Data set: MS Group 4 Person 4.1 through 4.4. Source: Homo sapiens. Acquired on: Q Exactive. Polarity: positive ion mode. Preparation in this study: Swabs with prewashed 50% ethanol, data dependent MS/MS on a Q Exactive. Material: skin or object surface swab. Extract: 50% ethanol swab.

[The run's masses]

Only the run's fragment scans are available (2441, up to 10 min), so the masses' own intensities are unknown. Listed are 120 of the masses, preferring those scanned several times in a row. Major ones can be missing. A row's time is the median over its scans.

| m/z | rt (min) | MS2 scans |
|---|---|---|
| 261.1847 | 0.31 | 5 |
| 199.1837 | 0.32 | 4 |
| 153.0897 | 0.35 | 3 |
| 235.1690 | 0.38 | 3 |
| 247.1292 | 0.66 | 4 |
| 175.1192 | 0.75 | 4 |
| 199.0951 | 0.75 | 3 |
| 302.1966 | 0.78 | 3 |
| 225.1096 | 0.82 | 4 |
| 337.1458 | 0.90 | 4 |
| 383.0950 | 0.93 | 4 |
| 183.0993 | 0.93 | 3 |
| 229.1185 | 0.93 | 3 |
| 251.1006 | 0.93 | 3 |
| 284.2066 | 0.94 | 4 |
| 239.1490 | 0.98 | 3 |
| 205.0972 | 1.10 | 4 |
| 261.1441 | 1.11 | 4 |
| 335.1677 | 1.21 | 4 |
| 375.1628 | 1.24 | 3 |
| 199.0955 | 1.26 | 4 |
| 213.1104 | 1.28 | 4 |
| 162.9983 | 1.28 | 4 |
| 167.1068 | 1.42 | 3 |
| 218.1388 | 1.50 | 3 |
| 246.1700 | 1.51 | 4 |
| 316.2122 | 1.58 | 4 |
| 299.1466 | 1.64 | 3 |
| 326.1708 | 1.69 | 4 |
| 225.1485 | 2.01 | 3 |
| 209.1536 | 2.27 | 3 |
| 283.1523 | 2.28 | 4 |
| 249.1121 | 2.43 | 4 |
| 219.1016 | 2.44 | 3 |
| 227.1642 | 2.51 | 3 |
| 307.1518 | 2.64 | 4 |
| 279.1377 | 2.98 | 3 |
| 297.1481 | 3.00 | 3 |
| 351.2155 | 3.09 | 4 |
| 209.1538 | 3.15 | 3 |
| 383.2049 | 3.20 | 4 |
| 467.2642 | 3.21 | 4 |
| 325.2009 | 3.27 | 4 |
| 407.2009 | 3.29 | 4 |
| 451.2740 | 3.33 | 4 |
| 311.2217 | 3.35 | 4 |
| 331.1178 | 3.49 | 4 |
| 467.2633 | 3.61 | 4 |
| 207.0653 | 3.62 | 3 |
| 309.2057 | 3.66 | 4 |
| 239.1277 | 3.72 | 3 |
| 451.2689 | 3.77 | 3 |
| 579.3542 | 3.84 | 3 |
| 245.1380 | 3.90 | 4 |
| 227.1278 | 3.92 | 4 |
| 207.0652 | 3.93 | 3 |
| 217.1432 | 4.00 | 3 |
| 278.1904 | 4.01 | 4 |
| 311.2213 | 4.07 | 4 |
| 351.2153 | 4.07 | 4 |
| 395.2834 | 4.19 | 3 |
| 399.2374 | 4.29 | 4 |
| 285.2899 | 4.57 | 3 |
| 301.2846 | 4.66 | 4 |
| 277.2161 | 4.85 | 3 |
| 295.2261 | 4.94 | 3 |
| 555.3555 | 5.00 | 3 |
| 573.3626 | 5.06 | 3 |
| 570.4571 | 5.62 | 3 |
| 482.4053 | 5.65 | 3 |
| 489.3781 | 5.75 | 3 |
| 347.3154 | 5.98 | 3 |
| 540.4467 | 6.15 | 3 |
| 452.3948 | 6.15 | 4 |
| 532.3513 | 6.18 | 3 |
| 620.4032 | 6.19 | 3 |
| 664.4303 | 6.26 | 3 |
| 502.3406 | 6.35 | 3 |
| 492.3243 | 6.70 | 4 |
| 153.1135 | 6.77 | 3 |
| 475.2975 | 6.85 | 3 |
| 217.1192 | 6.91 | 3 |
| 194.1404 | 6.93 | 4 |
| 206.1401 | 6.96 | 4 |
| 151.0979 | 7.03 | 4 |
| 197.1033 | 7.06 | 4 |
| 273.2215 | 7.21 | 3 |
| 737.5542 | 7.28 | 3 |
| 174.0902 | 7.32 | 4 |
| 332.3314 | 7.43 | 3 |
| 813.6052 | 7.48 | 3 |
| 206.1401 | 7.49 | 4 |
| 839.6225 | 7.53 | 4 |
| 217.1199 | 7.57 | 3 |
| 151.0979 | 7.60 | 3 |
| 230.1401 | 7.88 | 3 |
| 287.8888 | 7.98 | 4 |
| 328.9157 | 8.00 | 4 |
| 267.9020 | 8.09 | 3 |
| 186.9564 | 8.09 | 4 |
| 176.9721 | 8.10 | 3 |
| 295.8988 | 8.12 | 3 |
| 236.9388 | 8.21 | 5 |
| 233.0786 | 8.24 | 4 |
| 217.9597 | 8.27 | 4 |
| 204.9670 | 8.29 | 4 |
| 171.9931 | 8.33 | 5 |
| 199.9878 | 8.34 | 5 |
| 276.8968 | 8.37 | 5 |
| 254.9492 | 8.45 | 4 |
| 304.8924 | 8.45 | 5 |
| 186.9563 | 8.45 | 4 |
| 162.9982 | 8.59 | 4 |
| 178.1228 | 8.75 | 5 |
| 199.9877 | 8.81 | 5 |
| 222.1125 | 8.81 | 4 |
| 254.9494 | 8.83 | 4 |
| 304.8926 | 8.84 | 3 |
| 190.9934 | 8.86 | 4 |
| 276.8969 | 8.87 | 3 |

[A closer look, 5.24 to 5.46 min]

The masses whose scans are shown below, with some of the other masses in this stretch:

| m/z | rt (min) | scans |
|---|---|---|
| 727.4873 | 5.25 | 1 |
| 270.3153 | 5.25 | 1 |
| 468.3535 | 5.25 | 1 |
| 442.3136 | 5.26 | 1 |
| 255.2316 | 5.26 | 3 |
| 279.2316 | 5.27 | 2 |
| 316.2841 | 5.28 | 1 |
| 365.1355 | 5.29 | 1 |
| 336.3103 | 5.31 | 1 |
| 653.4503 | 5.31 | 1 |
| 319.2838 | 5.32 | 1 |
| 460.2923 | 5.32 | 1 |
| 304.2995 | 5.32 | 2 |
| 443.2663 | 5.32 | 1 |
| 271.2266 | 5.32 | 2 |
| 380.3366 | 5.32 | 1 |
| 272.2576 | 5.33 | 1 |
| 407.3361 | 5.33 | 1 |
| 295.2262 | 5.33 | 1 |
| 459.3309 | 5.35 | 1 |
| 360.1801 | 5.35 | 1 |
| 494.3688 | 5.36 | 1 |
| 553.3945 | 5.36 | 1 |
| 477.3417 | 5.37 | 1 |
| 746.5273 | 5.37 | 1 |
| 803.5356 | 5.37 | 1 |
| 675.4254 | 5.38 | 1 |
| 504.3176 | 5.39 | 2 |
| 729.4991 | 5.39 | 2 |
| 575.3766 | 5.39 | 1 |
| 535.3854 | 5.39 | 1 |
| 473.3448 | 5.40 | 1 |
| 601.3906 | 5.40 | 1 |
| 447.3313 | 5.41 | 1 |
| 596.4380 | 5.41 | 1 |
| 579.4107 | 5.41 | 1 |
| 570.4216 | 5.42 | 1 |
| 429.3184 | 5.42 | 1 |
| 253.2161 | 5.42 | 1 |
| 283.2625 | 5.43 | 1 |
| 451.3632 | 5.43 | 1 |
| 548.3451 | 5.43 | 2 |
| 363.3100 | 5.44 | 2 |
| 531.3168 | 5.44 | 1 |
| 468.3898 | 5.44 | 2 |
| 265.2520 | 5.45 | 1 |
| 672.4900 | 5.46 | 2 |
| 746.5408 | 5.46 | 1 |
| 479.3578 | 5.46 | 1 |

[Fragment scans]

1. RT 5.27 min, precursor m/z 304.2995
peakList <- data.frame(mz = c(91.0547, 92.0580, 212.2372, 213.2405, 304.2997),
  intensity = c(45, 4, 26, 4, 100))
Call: Benzododecinium, CCCCCCCCCCCC[N+](C)(C)Cc1ccccc1 or a close isomer (C21H38N, [M]+).
Assigned peaks:
- 304.2997 = precursor
- 212.2372 = C14H30N+
- 91.0547 = C7H7+

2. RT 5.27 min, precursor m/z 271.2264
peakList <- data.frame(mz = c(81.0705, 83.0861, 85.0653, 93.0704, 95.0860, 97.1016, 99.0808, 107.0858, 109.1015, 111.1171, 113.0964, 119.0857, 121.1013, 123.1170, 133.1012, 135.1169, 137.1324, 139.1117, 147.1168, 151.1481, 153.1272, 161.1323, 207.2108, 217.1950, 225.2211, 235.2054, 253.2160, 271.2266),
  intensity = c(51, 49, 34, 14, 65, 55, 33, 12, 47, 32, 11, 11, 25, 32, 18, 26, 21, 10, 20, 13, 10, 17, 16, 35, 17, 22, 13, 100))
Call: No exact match. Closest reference: 12-Hydroxy lauric acid, O=C(O)CCCCCCCCCCCO ([M+H]+ 217.1798), shifted by +54.0470 (+C4H6). That gives C16H30O3 ([M+H]+). The link is tentative.
Assigned peaks:
- 271.2266 = precursor
- 253.2160 = C16H29O2+
- 235.2054 = C16H27O+
- 217.1950 = C16H25+
- 153.1272 = C10H17O+
- 151.1481 = C11H19+
- 147.1168 = C11H15+
- 139.1117 = C9H15O+
- 137.1324 = C10H17+
- 135.1169 = C10H15+
- 133.1012 = C10H13+
- 123.1170 = C9H15+
- 121.1013 = C9H13+
- 113.0964 = C7H13O+
- 111.1171 = C8H15+
- 109.1015 = C8H13+
- 107.0858 = C8H11+
- 99.0808 = C6H11O+
- 97.1016 = C7H13+
- 95.0860 = C7H11+
- 93.0704 = C7H9+
- 85.0653 = C5H9O+
- 83.0861 = C6H11+
- 81.0705 = C6H9+

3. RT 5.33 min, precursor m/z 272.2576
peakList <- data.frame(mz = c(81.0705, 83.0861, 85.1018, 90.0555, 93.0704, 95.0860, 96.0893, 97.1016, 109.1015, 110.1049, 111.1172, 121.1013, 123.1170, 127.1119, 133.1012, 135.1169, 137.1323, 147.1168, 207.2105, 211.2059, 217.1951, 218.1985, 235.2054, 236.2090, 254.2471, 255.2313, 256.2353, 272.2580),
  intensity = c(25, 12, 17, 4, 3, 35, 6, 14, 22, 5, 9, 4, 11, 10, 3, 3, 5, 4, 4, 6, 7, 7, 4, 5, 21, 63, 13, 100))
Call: Level 3: related to the [M+H]+ ion of Heptadecanoyl Ethanolamide, CCCCCCCCCCCCCCCCC(=O)NCCO, with -C3H6 (-42.0470 Da). That gives C16H33NO2 ([M+H]+). Likely change: C3H6 fewer (shorter chain). The scaffold is a hypothesis.
Assigned peaks:
- 272.2580 = precursor
- 255.2313 = C16H31O2+
- 254.2471 = C16H32NO+
- 211.2059 = C14H27O+
- 147.1168 = C11H15+
- 137.1323 = C10H17+
- 135.1169 = C10H15+
- 123.1170 = C9H15+
- 121.1013 = C9H13+
- 111.1172 = C8H15+
- 109.1015 = C8H13+
- 97.1016 = C7H13+
- 95.0860 = C7H11+
- 93.0704 = C7H9+
- 90.0555 = C3H8NO2+
- 85.1018 = C6H13+
- 83.0861 = C6H11+
- 81.0705 = C6H9+

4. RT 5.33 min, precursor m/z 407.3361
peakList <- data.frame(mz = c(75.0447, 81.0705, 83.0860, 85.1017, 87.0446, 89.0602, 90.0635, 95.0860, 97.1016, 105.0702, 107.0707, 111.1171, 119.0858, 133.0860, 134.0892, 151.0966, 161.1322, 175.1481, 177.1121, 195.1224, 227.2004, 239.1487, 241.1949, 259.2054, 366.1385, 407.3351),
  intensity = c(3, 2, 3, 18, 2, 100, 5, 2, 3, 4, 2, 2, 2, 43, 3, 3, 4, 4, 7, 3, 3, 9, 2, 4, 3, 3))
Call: [M+H]+ of C22H46O6. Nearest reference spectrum Laureth-5, CCCCCCCCCCCCOCCOCCOCCOCCOCCO; the fit is partial, so an isomer is as likely. The spectrum does not place double bonds or branches.
Assigned peaks:
- 407.3351 = precursor
- 239.1487 = C10H23O6+
- 195.1224 = C8H19O5+
- 151.0966 = C6H15O4+
- 111.1171 = C8H15+
- 97.1016 = C7H13+
- 85.1017 = C6H13+

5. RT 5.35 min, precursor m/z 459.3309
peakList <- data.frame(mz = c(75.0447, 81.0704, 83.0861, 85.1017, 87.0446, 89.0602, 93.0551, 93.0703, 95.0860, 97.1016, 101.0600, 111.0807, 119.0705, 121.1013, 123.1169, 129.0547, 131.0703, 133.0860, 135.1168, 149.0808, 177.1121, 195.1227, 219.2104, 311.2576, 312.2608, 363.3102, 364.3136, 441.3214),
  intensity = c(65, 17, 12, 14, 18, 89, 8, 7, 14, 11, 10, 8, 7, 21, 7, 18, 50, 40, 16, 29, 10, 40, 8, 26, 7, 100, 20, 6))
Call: Ion formula C25H47O7+; adduct and structure open.
Assigned peaks:
- 441.3214 = C25H45O6+
- 363.3102 = C20H43O5+
- 311.2576 = C19H35O3+
- 219.2104 = C16H27+
- 195.1227 = C8H19O5+
- 149.0808 = C6H13O4+
- 135.1168 = C10H15+
- 131.0703 = C6H11O3+
- 129.0547 = C6H9O3+
- 123.1169 = C9H15+
- 121.1013 = C9H13+
- 119.0705 = C5H11O3+
- 111.0807 = C7H11O+
- 101.0600 = C5H9O2+
- 97.1016 = C7H13+
- 95.0860 = C7H11+
- 93.0703 = C7H9+
- 93.0551 = C3H9O3+
- 87.0446 = C4H7O2+
- 85.1017 = C6H13+
- 83.0861 = C6H11+
- 81.0704 = C6H9+
- 75.0447 = C3H7O2+

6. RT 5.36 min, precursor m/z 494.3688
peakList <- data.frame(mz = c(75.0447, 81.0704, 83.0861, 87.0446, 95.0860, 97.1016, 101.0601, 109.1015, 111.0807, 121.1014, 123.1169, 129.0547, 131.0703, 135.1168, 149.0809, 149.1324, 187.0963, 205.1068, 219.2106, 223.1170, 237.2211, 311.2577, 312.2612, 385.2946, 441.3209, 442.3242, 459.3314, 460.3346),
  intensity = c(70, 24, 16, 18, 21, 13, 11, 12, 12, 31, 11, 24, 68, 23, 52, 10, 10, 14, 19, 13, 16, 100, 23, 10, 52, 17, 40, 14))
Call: Mass differences fit H2O + NH3 to 459.3314. By mass alone: 149.1324 C11H17+, 135.1168 C10H15+, 123.1169 C9H15+, 121.1014 C9H13+, 111.0807 C7H11O+, 109.1015 C8H13+, 101.0601 C5H9O2+, 97.1016 C7H13+, 95.0860 C7H11+, 87.0446 C4H7O2+, 83.0861 C6H11+, 81.0704 C6H9+, 75.0447 C3H7O2+. Formula candidates: C25H52NO8+, score 0.46. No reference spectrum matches.

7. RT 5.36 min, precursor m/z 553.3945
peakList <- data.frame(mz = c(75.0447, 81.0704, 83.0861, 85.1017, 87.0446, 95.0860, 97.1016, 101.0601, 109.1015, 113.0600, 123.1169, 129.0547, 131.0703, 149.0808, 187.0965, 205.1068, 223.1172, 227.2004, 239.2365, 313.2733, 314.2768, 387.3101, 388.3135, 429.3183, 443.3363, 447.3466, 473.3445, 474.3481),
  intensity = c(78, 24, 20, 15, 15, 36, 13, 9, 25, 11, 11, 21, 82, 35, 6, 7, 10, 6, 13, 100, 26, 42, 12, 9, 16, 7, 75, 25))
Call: Likely formula C28H56O10 ([M+H]+, ion C28H57O10+). Likely class: Glycerolipids.
Candidates for C28H56O10 [M+H]+, with the chance of each:
- CCCCCCCCCCCCCCCC(=O)OCC(O)COCC(O)COCC(O)COCC(O)CO (in silico): 0.18
- other: 0.82
Assigned peaks:
- 443.3363 = C25H47O6+
- 387.3101 = C22H43O5+
- 313.2733 = C19H37O3+
- 239.2365 = C16H31O+
- 227.2004 = C14H27O2+
- 223.1172 = C9H19O6+
- 205.1068 = C9H17O5+
- 187.0965 = C9H15O4+
- 149.0808 = C6H13O4+
- 131.0703 = C6H11O3+
- 129.0547 = C6H9O3+
- 123.1169 = C9H15+
- 113.0600 = C6H9O2+
- 109.1015 = C8H13+
- 101.0601 = C5H9O2+
- 97.1016 = C7H13+
- 95.0860 = C7H11+
- 87.0446 = C4H7O2+
- 85.1017 = C6H13+
- 83.0861 = C6H11+
- 81.0704 = C6H9+
- 75.0447 = C3H7O2+

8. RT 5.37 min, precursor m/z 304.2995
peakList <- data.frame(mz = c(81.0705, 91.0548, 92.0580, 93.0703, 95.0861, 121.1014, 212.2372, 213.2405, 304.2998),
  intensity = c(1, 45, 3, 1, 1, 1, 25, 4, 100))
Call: Ion formula C21H38N+; adduct and structure open.
Assigned peaks:
- 304.2998 = precursor
- 212.2372 = C14H30N+
- 91.0548 = C7H7+

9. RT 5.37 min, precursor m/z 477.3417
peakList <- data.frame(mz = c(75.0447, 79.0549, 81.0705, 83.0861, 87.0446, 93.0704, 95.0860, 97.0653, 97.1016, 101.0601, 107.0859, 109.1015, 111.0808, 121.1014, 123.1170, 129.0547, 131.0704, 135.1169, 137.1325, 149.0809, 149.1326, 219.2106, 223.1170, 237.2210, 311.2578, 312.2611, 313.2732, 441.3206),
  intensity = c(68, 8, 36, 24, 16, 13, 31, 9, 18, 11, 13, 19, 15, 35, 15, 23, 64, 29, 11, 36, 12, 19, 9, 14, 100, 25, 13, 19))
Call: Tentative composition C25H49O8+.
Candidates for C25H48O8 [M+H]+, with the chance of each:
- CC(=CCC(=O)OCC(O)COCC(O)COCC(O)CO)CCCC(C)CCCC(C)C: 0.21
- CCCCCCC(CCCCCCCCCCC(=O)OC)OC1OC(CO)C(O)C(O)C1O: 0.07
- other: 0.72
Assigned peaks:
- 441.3206 = C25H45O6+
- 313.2732 = C19H37O3+
- 311.2578 = C19H35O3+
- 237.2210 = C16H29O+
- 223.1170 = C9H19O6+
- 219.2106 = C16H27+
- 149.1326 = C11H17+
- 149.0809 = C6H13O4+
- 137.1325 = C10H17+
- 135.1169 = C10H15+
- 131.0704 = C6H11O3+
- 129.0547 = C6H9O3+
- 123.1170 = C9H15+
- 121.1014 = C9H13+
- 111.0808 = C7H11O+
- 109.1015 = C8H13+
- 107.0859 = C8H11+
- 101.0601 = C5H9O2+
- 97.1016 = C7H13+
- 97.0653 = C6H9O+
- 95.0860 = C7H11+
- 93.0704 = C7H9+
- 87.0446 = C4H7O2+
- 83.0861 = C6H11+
- 81.0705 = C6H9+
- 79.0549 = C6H7+
- 75.0447 = C3H7O2+

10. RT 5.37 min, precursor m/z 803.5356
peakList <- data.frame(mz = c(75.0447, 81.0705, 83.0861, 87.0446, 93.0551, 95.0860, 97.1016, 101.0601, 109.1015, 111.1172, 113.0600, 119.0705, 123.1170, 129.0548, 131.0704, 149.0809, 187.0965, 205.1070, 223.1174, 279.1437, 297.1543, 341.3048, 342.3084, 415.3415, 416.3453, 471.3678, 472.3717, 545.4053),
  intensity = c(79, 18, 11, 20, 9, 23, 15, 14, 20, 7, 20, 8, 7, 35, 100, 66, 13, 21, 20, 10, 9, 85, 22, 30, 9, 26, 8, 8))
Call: By mass alone: 131.0704 C6H11O3+, 129.0548 C6H9O3+, 123.1170 C9H15+, 119.0705 C5H11O3+, 113.0600 C6H9O2+, 111.1172 C8H15+, 109.1015 C8H13+, 101.0601 C5H9O2+, 97.1016 C7H13+, 95.0860 C7H11+, 93.0551 C3H9O3+, 87.0446 C4H7O2+, 83.0861 C6H11+, 81.0705 C6H9+, 75.0447 C3H7O2+. No confident formula. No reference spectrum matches.

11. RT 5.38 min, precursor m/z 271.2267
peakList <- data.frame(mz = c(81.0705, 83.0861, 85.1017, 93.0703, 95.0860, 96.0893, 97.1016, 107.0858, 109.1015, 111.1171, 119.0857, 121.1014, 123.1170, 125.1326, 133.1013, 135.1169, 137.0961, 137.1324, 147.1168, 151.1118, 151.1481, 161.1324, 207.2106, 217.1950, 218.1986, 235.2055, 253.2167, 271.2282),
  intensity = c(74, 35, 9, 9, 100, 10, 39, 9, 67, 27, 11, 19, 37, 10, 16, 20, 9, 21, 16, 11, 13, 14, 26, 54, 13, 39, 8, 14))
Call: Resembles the [M+H]+ spectrum of 8-hydroxy-8-(3-octyloxiran-2-yl)octanoic acid (CCCCCCCCC1OC1C(O)CCCCCCC(=O)O, m/z 315.2530); the precursor differs by -C2H4O. Likely C16H30O3, observed as [M+H]+. Treat the relationship as a lead only.
Assigned peaks:
- 271.2282 = precursor
- 235.2055 = C16H27O+
- 217.1950 = C16H25+
- 207.2106 = C15H27+
- 147.1168 = C11H15+
- 137.1324 = C10H17+
- 137.0961 = C9H13O+
- 135.1169 = C10H15+
- 123.1170 = C9H15+
- 121.1014 = C9H13+
- 119.0857 = C9H11+
- 111.1171 = C8H15+
- 109.1015 = C8H13+
- 107.0858 = C8H11+
- 97.1016 = C7H13+
- 95.0860 = C7H11+
- 93.0703 = C7H9+
- 83.0861 = C6H11+
- 81.0705 = C6H9+

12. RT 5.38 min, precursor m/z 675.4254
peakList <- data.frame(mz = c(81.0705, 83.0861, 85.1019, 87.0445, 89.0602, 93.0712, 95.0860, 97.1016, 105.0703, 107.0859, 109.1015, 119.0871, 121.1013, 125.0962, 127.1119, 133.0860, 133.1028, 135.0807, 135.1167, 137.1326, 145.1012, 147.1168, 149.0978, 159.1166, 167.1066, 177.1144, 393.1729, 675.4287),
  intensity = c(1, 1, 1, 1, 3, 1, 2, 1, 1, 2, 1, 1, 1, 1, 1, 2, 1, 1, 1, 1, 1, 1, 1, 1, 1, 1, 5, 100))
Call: By mass alone: 159.1166 C12H15+, 147.1168 C11H15+, 145.1012 C11H13+, 137.1326 C10H17+, 135.1167 C10H15+, 135.0807 C9H11O+, 127.1119 C8H15O+, 125.0962 C8H13O+, 121.1013 C9H13+, 109.1015 C8H13+, 107.0859 C8H11+, 105.0703 C8H9+, 97.1016 C7H13+, 95.0860 C7H11+, 89.0602 C4H9O2+, 87.0445 C4H7O2+, 85.1019 C6H13+, 83.0861 C6H11+, 81.0705 C6H9+. Possible markers: 89.0602 (polyethylene glycol unit). No confident formula. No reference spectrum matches.

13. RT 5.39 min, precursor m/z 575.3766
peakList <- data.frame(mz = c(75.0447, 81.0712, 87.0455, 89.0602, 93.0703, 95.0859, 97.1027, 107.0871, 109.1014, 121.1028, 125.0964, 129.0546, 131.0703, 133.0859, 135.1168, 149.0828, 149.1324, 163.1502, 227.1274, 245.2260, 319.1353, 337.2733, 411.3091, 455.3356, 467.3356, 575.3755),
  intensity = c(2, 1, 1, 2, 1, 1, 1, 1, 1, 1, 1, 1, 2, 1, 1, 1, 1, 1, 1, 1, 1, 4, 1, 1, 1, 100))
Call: Appears at about the same time as scan 7, and the two masses fit one molecule, C28H56O10, as [M+H]+ there and [M+Na]+ here. That would make the ion C28H56NaO10+.
Assigned peaks:
- 575.3755 = precursor
- 411.3091 = C22H44NaO5+
- 337.2733 = C19H38NaO3+
- 319.1353 = C12H24NaO8+
- 245.2260 = C18H29+
- 227.1274 = C12H19O4+
- 149.1324 = C11H17+
- 135.1168 = C10H15+
- 133.0859 = C6H13O3+
- 131.0703 = C6H11O3+
- 129.0546 = C6H9O3+
- 125.0964 = C8H13O+
- 109.1014 = C8H13+
- 95.0859 = C7H11+
- 93.0703 = C7H9+
- 89.0602 = C4H9O2+
- 75.0447 = C3H7O2+

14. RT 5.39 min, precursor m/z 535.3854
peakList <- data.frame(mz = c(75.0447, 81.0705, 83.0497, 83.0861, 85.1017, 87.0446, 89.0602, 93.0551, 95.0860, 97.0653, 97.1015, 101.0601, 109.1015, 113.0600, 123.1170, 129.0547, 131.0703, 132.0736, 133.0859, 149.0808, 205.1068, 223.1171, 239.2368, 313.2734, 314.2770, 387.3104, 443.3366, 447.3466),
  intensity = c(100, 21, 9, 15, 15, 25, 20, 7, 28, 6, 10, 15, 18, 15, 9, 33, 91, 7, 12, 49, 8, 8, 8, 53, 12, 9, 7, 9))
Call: Comes out with scan 7, and together they fit one molecule, C28H56O10, as [M+H]+ there and [M+H-H2O]+ here. That would make the ion C28H55O9+.
Assigned peaks:
- 443.3366 = C25H47O6+
- 387.3104 = C22H43O5+
- 313.2734 = C19H37O3+
- 239.2368 = C16H31O+
- 223.1171 = C9H19O6+
- 205.1068 = C9H17O5+
- 149.0808 = C6H13O4+
- 133.0859 = C6H13O3+
- 131.0703 = C6H11O3+
- 129.0547 = C6H9O3+
- 123.1170 = C9H15+
- 113.0600 = C6H9O2+
- 109.1015 = C8H13+
- 101.0601 = C5H9O2+
- 97.1015 = C7H13+
- 97.0653 = C6H9O+
- 95.0860 = C7H11+
- 93.0551 = C3H9O3+
- 89.0602 = C4H9O2+
- 87.0446 = C4H7O2+
- 85.1017 = C6H13+
- 83.0861 = C6H11+
- 83.0497 = C5H7O+
- 81.0705 = C6H9+
- 75.0447 = C3H7O2+

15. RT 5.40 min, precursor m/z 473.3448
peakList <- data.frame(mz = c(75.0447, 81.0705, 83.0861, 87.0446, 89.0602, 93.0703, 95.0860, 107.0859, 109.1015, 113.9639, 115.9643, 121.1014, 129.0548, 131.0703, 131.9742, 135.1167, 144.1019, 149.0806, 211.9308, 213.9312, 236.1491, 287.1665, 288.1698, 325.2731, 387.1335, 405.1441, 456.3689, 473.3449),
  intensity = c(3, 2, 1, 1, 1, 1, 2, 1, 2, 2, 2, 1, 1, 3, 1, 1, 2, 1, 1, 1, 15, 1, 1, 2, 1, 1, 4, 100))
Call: Ion formula C24H50NaO7+; adduct and structure open. This ion alone may not settle the call.

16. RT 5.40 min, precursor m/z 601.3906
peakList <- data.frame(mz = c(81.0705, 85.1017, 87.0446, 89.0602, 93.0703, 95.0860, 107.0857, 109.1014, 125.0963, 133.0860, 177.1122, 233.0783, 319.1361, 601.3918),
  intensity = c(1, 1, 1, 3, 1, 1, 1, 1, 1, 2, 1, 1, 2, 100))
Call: Likely formula C30H58O10 ([M+Na]+, ion C30H58NaO10+). This ion alone may not settle the call.
Assigned peaks:
- 601.3918 = precursor
- 319.1361 = C12H24NaO8+
- 177.1122 = C8H17O4+
- 133.0860 = C6H13O3+
- 125.0963 = C8H13O+
- 109.1014 = C8H13+
- 107.0857 = C8H11+
- 95.0860 = C7H11+
- 93.0703 = C7H9+
- 89.0602 = C4H9O2+
- 87.0446 = C4H7O2+
- 85.1017 = C6H13+
- 81.0705 = C6H9+

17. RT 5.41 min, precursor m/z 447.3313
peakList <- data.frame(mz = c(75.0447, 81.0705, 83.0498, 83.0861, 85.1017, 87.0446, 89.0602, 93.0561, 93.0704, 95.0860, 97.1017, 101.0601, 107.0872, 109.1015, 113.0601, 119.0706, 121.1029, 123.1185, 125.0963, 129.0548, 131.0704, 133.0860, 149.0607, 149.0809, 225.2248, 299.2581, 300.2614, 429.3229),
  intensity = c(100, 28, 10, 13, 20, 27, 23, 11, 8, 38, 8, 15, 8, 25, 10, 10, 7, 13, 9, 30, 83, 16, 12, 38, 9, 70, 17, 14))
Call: Likely formula C24H46O7 ([M+H]+, ion C24H47O7+).
Assigned peaks:
- 429.3229 = C24H45O6+
- 299.2581 = C18H35O3+
- 149.0809 = C6H13O4+
- 149.0607 = C9H9O2+
- 131.0704 = C6H11O3+
- 129.0548 = C6H9O3+
- 125.0963 = C8H13O+
- 119.0706 = C5H11O3+
- 113.0601 = C6H9O2+
- 109.1015 = C8H13+
- 101.0601 = C5H9O2+
- 97.1017 = C7H13+
- 95.0860 = C7H11+
- 93.0704 = C7H9+
- 87.0446 = C4H7O2+
- 85.1017 = C6H13+
- 83.0861 = C6H11+
- 83.0498 = C5H7O+
- 81.0705 = C6H9+
- 75.0447 = C3H7O2+

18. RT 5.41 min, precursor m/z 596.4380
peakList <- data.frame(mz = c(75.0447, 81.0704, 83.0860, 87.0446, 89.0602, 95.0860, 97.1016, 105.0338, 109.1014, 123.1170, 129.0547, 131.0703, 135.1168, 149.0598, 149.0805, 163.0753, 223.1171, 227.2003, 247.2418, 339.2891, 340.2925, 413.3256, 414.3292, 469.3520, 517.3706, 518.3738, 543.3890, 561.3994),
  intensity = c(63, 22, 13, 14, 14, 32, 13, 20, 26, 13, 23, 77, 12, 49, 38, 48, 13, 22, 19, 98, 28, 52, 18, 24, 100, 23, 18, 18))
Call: Tentative composition C30H62NO10+. This ion alone may not settle the call.
Assigned peaks:
- 561.3994 = C30H57O9+
- 543.3890 = C30H55O8+
- 469.3520 = C27H49O6+
- 247.2418 = C18H31+
- 227.2003 = C14H27O2+
- 223.1171 = C9H19O6+
- 163.0753 = C10H11O2+
- 149.0805 = C6H13O4+
- 149.0598 = C9H9O2+
- 135.1168 = C10H15+
- 131.0703 = C6H11O3+
- 129.0547 = C6H9O3+
- 123.1170 = C9H15+
- 109.1014 = C8H13+
- 105.0338 = C7H5O+
- 97.1016 = C7H13+
- 95.0860 = C7H11+
- 89.0602 = C4H9O2+
- 87.0446 = C4H7O2+
- 83.0860 = C6H11+
- 81.0704 = C6H9+
- 75.0447 = C3H7O2+

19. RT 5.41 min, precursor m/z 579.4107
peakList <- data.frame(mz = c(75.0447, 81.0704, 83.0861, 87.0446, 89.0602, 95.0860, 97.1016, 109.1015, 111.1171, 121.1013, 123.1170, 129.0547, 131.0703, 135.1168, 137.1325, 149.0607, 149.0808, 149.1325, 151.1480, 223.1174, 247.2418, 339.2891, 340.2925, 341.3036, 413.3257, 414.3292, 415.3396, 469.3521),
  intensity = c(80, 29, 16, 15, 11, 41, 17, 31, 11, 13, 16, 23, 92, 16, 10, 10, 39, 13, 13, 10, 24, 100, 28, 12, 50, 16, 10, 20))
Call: Appears at about the same time as scan 16, and the two masses fit one molecule, C30H58O10, as [M+Na]+ there and [M+H]+ here. So this ion is probably C30H59O10+.
Assigned peaks:
- 469.3521 = C27H49O6+
- 413.3257 = C24H45O5+
- 339.2891 = C21H39O3+
- 247.2418 = C18H31+
- 223.1174 = C9H19O6+
- 151.1480 = C11H19+
- 149.1325 = C11H17+
- 149.0808 = C6H13O4+
- 149.0607 = C9H9O2+
- 137.1325 = C10H17+
- 135.1168 = C10H15+
- 131.0703 = C6H11O3+
- 129.0547 = C6H9O3+
- 123.1170 = C9H15+
- 121.1013 = C9H13+
- 111.1171 = C8H15+
- 109.1015 = C8H13+
- 97.1016 = C7H13+
- 95.0860 = C7H11+
- 89.0602 = C4H9O2+
- 87.0446 = C4H7O2+
- 83.0861 = C6H11+
- 81.0704 = C6H9+
- 75.0447 = C3H7O2+

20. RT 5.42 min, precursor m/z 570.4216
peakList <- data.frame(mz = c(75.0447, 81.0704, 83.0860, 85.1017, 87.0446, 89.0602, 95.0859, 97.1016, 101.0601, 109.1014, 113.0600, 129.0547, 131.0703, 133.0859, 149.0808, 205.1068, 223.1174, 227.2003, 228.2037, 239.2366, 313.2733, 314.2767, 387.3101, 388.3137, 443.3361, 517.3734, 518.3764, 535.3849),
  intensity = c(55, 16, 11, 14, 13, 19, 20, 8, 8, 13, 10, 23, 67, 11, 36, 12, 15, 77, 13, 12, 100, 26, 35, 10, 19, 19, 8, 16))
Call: Elutes with scan 7, and together they fit one molecule, C28H56O10, as [M+H]+ there and [M+NH4]+ here. That would make the ion C28H60NO10+.
Candidates for C28H56O10 [M+NH4]+, with the chance of each:
- CCCCCCCCCCCCCCCC(=O)OCC(O)COCC(O)COCC(O)COCC(O)CO (in silico): 0.18
- other: 0.82
Assigned peaks:
- 535.3849 = C28H55O9+
- 517.3734 = C28H53O8+
- 443.3361 = C25H47O6+
- 313.2733 = C19H37O3+
- 239.2366 = C16H31O+
- 227.2003 = C14H27O2+
- 223.1174 = C9H19O6+
- 205.1068 = C9H17O5+
- 149.0808 = C6H13O4+
- 133.0859 = C6H13O3+
- 131.0703 = C6H11O3+
- 129.0547 = C6H9O3+
- 113.0600 = C6H9O2+
- 109.1014 = C8H13+
- 101.0601 = C5H9O2+
- 97.1016 = C7H13+
- 95.0859 = C7H11+
- 89.0602 = C4H9O2+
- 87.0446 = C4H7O2+
- 85.1017 = C6H13+
- 83.0860 = C6H11+
- 81.0704 = C6H9+
- 75.0447 = C3H7O2+

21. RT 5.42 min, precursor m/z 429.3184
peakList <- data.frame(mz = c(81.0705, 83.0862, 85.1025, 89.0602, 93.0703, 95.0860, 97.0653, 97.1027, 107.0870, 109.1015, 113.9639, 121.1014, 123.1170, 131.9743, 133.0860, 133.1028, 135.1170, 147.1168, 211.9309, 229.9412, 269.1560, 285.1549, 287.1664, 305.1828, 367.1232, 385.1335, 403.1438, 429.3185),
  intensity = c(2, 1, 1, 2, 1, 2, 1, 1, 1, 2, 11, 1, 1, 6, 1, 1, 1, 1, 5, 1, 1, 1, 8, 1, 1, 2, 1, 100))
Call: By mass alone: 147.1168 C11H15+, 135.1170 C10H15+, 123.1170 C9H15+, 121.1014 C9H13+, 109.1015 C8H13+, 97.0653 C6H9O+, 95.0860 C7H11+, 93.0703 C7H9+, 89.0602 C4H9O2+, 83.0862 C6H11+, 81.0705 C6H9+. Possible markers: 89.0602 (polyethylene glycol unit). No confident formula. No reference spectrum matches.

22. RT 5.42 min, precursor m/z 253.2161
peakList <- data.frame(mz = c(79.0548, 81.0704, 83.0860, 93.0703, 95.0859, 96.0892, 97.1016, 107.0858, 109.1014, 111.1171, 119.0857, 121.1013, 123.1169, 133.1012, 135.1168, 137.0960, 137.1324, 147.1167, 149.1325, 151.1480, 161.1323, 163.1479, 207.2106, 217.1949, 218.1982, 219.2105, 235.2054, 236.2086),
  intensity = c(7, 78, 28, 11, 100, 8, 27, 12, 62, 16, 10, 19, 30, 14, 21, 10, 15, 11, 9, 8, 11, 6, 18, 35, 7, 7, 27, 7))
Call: Level 3: related to FA 20:2, with -C4H8 (-56.0626 Da). Formula C16H28O2, [M+H]+. Reads as C4H8 fewer (shorter chain). The link is tentative.
Assigned peaks:
- 235.2054 = C16H27O+
- 217.1949 = C16H25+
- 163.1479 = C12H19+
- 151.1480 = C11H19+
- 149.1325 = C11H17+
- 137.1324 = C10H17+
- 137.0960 = C9H13O+
- 135.1168 = C10H15+
- 133.1012 = C10H13+
- 123.1169 = C9H15+
- 121.1013 = C9H13+
- 119.0857 = C9H11+
- 111.1171 = C8H15+
- 109.1014 = C8H13+
- 107.0858 = C8H11+
- 97.1016 = C7H13+
- 95.0859 = C7H11+
- 93.0703 = C7H9+
- 83.0860 = C6H11+
- 81.0704 = C6H9+
- 79.0548 = C6H7+

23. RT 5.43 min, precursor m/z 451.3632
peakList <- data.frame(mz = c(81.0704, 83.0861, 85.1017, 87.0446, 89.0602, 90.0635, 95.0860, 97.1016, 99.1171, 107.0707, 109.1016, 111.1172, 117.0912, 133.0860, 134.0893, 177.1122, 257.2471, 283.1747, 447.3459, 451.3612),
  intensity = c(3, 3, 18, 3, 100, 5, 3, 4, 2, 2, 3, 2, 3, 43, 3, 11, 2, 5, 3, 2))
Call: Ion formula C24H51O7+; adduct and structure open. Likely class: Organooxygen compounds.
Assigned peaks:
- 451.3612 = precursor
- 283.1747 = C12H27O7+
- 97.1016 = C7H13+
- 85.1017 = C6H13+

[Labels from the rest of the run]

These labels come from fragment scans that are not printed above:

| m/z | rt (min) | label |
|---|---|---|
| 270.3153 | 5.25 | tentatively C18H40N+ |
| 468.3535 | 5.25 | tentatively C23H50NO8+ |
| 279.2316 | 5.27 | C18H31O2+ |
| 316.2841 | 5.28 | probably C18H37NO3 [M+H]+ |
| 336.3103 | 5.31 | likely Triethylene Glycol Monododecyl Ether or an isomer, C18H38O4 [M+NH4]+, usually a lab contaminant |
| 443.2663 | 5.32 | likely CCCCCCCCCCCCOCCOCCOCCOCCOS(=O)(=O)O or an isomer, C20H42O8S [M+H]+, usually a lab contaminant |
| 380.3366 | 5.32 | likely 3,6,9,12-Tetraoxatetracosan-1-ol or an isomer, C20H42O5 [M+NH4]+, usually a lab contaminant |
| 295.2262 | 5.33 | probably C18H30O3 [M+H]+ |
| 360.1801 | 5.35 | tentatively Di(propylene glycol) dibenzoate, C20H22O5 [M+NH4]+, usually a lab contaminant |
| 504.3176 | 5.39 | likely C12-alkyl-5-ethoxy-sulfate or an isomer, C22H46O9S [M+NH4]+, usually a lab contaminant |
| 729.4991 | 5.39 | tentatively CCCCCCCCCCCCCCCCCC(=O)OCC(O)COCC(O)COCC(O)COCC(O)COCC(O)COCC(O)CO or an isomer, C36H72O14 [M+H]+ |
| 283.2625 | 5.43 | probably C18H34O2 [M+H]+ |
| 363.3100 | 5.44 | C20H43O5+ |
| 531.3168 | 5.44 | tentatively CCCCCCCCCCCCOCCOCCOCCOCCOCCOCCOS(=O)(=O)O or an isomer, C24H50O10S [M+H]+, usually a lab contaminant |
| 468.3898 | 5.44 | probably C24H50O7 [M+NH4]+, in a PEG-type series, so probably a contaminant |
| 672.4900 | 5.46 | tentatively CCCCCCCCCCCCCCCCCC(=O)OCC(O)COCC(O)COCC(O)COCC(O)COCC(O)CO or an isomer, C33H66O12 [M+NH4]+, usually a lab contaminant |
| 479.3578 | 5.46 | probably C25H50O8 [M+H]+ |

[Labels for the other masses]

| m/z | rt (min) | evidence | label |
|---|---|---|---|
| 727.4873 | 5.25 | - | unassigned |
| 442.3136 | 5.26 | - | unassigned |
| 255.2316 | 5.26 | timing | probably [M+H-NH3]+ of the molecule that gives 272.2576 (C16H33NO2) |
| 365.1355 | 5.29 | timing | probably [M+Na]+ of the molecule that gives 360.1801 (tentatively Di(propylene glycol) dibenzoate), usually a lab contaminant |
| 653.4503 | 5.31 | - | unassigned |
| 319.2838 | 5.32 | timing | probably [M+H]+ of the molecule that gives 336.3103 (likely Triethylene Glycol Monododecyl Ether or an isomer), usually a lab contaminant |
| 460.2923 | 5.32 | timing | probably [M+NH4]+ of the molecule that gives 443.2663 (likely CCCCCCCCCCCCOCCOCCOCCOCCOS(=O)(=O)O or an isomer), usually a lab contaminant |
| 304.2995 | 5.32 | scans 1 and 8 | Benzododecinium or an isomer, C21H38N [M]+, usually a lab contaminant |
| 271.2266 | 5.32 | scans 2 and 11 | probably C16H30O3 [M+H]+ |
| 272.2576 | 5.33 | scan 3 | probably C16H33NO2 [M+H]+ |
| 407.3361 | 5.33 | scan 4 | tentatively Laureth-5 or an isomer, C22H46O6 [M+H]+, usually a lab contaminant |
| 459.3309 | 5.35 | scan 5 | C25H47O7+ |
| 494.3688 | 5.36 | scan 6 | unassigned |
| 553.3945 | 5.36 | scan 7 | probably C28H56O10 [M+H]+ |
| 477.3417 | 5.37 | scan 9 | tentatively C25H49O8+ |
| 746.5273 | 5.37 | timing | probably [M+NH4]+ of the molecule that gives 729.4991 (C36H72O14) |
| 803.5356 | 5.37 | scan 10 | unassigned |
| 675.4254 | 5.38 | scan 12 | unassigned |
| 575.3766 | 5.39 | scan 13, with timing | probably [M+Na]+ of the molecule that gives 553.3945 (C28H56O10) |
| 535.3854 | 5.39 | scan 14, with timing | probably [M+H-H2O]+ of the molecule that gives 553.3945 (C28H56O10) |
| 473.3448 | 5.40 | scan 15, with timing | probably [M+Na]+ of the molecule that gives 468.3898 (C24H50O7), in a PEG-type series, so probably a contaminant |
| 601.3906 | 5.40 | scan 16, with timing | probably [M+Na]+ of the molecule that gives 579.4107 (C30H58O10) |
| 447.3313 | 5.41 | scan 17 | probably C24H46O7 [M+H]+ |
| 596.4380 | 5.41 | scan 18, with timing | probably [M+NH4]+ of the molecule that gives 579.4107 (C30H58O10) |
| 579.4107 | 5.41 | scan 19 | probably C30H58O10 [M+H]+ |
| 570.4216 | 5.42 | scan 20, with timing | probably [M+NH4]+ of the molecule that gives 553.3945 (C28H56O10) |
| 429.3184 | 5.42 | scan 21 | unassigned |
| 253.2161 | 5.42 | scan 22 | probably C16H28O2 [M+H]+ |
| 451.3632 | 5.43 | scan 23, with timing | probably [M+H]+ of the molecule that gives 468.3898 (C24H50O7), in a PEG-type series, so probably a contaminant |
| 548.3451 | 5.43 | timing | probably [M+NH4]+ of the molecule that gives 531.3168 (tentatively CCCCCCCCCCCCOCCOCCOCCOCCOCCOCCOS(=O)(=O)O or an isomer), usually a lab contaminant |
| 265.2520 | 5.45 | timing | probably [M+H-H2O]+ of the molecule that gives 283.2625 (C18H34O2) |
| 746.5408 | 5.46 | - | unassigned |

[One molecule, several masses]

- At 5.31 min, 2 masses probably come from one molecule, likely Triethylene Glycol Monododecyl Ether or an isomer (C18H38O4), usually a lab contaminant: 336.3103 [M+NH4]+ and 319.2838 [M+H]+.
- At 5.32 min, 2 masses probably come from one molecule, likely CCCCCCCCCCCCOCCOCCOCCOCCOS(=O)(=O)O or an isomer (C20H42O8S), usually a lab contaminant: 443.2663 [M+H]+ and 460.2923 [M+NH4]+.
- At 5.33 min, 2 masses probably come from one molecule, C16H33NO2: 272.2576 [M+H]+ and 255.2316 [M+H-NH3]+.
- At 5.35 min, 2 masses probably come from one molecule, tentatively Di(propylene glycol) dibenzoate (C20H22O5), usually a lab contaminant: 360.1801 [M+NH4]+ and 365.1355 [M+Na]+.
- At 5.36 min, 4 masses probably come from one molecule, C28H56O10: 553.3945 [M+H]+, 575.3766 [M+Na]+, 570.4216 [M+NH4]+ and 535.3854 [M+H-H2O]+.
- At 5.39 min, 2 masses probably come from one molecule, tentatively CCCCCCCCCCCCCCCCCC(=O)OCC(O)COCC(O)COCC(O)COCC(O)COCC(O)COCC(O)CO or an isomer (C36H72O14): 729.4991 [M+H]+ and 746.5273 [M+NH4]+.
- At 5.41 min, 3 masses probably come from one molecule, C30H58O10: 579.4107 [M+H]+, 601.3906 [M+Na]+ and 596.4380 [M+NH4]+.
- At 5.43 min, 2 masses probably come from one molecule, C18H34O2: 283.2625 [M+H]+ and 265.2520 [M+H-H2O]+.
- At 5.44 min, 2 masses probably come from one molecule, tentatively CCCCCCCCCCCCOCCOCCOCCOCCOCCOCCOS(=O)(=O)O or an isomer (C24H50O10S), usually a lab contaminant: 531.3168 [M+H]+ and 548.3451 [M+NH4]+.
- At 5.44 min, 3 masses probably come from one molecule, C24H50O7, in a PEG-type series, so probably a contaminant: 468.3898 [M+NH4]+, 451.3632 [M+H]+ and 473.3448 [M+Na]+.